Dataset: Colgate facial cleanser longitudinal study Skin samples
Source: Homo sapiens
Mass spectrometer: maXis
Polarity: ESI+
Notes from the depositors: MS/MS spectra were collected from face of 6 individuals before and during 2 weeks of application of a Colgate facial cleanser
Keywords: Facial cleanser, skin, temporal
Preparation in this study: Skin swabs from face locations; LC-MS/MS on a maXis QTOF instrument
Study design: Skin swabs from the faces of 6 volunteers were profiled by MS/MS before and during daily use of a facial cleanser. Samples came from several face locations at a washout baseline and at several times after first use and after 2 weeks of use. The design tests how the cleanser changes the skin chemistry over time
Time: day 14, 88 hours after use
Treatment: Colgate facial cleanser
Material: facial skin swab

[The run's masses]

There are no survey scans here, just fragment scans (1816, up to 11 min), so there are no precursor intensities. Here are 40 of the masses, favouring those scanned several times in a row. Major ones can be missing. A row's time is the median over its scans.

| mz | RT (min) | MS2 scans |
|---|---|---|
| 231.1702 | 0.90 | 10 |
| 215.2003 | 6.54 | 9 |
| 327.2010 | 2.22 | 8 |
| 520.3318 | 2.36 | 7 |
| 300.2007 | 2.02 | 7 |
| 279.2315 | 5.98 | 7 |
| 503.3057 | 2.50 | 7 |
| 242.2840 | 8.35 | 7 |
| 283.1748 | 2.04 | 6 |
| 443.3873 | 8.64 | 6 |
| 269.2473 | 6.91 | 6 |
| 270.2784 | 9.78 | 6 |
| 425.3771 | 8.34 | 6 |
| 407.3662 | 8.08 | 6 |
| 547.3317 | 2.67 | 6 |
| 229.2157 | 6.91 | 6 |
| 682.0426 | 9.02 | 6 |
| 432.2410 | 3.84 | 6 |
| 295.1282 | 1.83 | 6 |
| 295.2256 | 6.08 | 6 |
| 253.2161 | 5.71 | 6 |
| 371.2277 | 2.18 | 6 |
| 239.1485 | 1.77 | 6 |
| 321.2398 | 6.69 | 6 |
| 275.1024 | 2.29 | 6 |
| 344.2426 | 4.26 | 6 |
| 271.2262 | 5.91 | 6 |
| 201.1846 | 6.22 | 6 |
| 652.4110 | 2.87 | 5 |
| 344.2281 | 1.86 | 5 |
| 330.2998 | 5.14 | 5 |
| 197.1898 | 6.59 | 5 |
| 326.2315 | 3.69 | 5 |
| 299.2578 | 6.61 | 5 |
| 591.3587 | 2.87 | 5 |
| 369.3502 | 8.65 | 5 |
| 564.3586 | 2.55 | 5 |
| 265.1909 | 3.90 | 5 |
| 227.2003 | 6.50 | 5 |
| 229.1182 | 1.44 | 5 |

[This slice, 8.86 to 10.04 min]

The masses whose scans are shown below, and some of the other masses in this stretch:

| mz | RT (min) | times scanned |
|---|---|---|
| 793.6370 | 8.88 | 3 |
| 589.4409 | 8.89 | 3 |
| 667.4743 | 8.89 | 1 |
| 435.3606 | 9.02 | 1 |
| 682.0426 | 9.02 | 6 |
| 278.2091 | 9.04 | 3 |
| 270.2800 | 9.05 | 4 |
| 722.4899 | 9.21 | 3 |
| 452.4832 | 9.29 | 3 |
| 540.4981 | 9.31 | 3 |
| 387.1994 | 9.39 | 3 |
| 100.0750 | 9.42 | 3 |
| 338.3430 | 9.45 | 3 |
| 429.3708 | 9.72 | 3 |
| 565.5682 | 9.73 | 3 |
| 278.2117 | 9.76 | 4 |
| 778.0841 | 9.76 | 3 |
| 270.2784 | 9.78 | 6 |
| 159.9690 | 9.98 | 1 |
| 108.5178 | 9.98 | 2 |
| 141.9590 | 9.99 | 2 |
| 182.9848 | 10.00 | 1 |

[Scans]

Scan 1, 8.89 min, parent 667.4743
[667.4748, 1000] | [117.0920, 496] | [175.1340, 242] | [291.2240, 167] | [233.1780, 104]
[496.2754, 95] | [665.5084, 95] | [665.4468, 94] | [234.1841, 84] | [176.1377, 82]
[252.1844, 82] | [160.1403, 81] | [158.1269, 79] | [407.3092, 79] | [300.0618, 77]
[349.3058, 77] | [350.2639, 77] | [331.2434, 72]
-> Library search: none. Formula: undetermined. Fragments with one fitting formula: 117.0920 C6H13O2+.

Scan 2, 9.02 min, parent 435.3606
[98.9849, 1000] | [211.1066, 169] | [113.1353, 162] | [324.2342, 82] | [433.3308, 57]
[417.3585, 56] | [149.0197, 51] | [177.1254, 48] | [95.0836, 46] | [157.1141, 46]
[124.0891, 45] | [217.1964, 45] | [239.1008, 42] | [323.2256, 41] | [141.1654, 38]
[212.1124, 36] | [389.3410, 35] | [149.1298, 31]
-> Tris(2-ethylhexyl)phosphate, CCCCC(CC)COP(=O)(OCC(CC)CCCC)OCC(CC)CCCC or a close isomer (C24H51O4P, [M+H]+). (p = 0.93). Likely class: Organic phosphoric acids and derivatives.
Possible structures for C24H51O4P [M+H]+ (probability): 0.43 Tris(2-ethylhexyl)phosphate, CCCCC(CC)COP(=O)(OCC(CC)CCCC)OCC(CC)CCCC; 0.57 something else
Peaks: 98.9849 H4O4P+; 217.1964 C16H25+

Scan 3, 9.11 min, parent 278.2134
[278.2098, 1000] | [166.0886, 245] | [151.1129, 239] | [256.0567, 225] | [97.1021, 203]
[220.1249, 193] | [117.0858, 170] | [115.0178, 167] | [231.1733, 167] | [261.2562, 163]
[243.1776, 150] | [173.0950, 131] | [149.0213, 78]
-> Tentative composition C17H28NO2+. A better scan would help confirm this.

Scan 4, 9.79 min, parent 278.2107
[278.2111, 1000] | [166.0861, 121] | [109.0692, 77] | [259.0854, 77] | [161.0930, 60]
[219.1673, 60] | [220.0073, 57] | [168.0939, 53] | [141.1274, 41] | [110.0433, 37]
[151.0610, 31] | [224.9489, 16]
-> [M+H]+ of C17H27NO2; best candidate, uncertain: 2-Ethylhexyl 4-(dimethylamino)benzoate, CCCCC(CC)COC(=O)c1ccc(N(C)C)cc1.

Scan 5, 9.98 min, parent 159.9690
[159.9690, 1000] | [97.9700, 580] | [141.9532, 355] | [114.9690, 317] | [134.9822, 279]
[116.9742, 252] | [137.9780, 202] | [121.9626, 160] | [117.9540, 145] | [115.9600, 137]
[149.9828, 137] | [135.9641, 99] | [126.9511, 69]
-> Tentative composition C4H2NO4S+. A better scan would help confirm this. Some main peaks are unassigned, so the spectrum may be mixed.

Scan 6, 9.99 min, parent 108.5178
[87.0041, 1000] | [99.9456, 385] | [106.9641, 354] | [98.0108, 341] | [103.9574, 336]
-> Likely inorganic or metal-containing ion. A better scan would help confirm this. (p = 0.76)

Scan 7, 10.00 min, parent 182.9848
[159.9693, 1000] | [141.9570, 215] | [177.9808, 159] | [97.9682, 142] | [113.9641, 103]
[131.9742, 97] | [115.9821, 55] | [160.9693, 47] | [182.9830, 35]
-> Likely inorganic or metal-containing ion. (p = 0.80)

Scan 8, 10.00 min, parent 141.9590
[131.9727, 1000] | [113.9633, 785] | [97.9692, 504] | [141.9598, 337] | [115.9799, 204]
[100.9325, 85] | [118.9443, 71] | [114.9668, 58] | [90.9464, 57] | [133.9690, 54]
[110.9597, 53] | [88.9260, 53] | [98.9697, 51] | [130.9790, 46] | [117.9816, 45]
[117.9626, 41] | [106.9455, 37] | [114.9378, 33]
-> Likely inorganic or metal-containing ion. (p = 0.80)

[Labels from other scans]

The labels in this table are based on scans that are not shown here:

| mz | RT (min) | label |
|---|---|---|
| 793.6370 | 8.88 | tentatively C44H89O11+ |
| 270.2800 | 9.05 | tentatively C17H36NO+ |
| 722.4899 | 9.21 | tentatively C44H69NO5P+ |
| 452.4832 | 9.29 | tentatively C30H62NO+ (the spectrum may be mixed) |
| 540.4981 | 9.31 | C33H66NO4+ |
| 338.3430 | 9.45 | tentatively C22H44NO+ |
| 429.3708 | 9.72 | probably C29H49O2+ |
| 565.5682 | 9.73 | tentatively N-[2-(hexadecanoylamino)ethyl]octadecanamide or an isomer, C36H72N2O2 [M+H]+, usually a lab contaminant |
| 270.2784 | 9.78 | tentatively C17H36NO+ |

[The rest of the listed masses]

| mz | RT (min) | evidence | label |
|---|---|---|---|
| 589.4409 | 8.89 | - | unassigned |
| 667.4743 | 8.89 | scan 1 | unassigned |
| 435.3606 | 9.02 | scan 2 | Tris(2-ethylhexyl)phosphate or an isomer, C24H51O4P [M+H]+, usually a lab contaminant |
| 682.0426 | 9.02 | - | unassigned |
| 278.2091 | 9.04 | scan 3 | tentatively C17H28NO2+ |
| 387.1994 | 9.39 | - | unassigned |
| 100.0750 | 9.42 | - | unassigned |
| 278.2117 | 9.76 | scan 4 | tentatively 2-Ethylhexyl 4-(dimethylamino)benzoate, C17H27NO2 [M+H]+ |
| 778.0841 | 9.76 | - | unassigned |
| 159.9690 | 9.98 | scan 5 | tentatively C4H2NO4S+ (the spectrum may be mixed) |
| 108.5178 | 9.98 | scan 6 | probably an inorganic or metal-containing ion |
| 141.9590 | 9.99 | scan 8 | probably an inorganic or metal-containing ion |
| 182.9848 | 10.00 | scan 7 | probably an inorganic or metal-containing ion |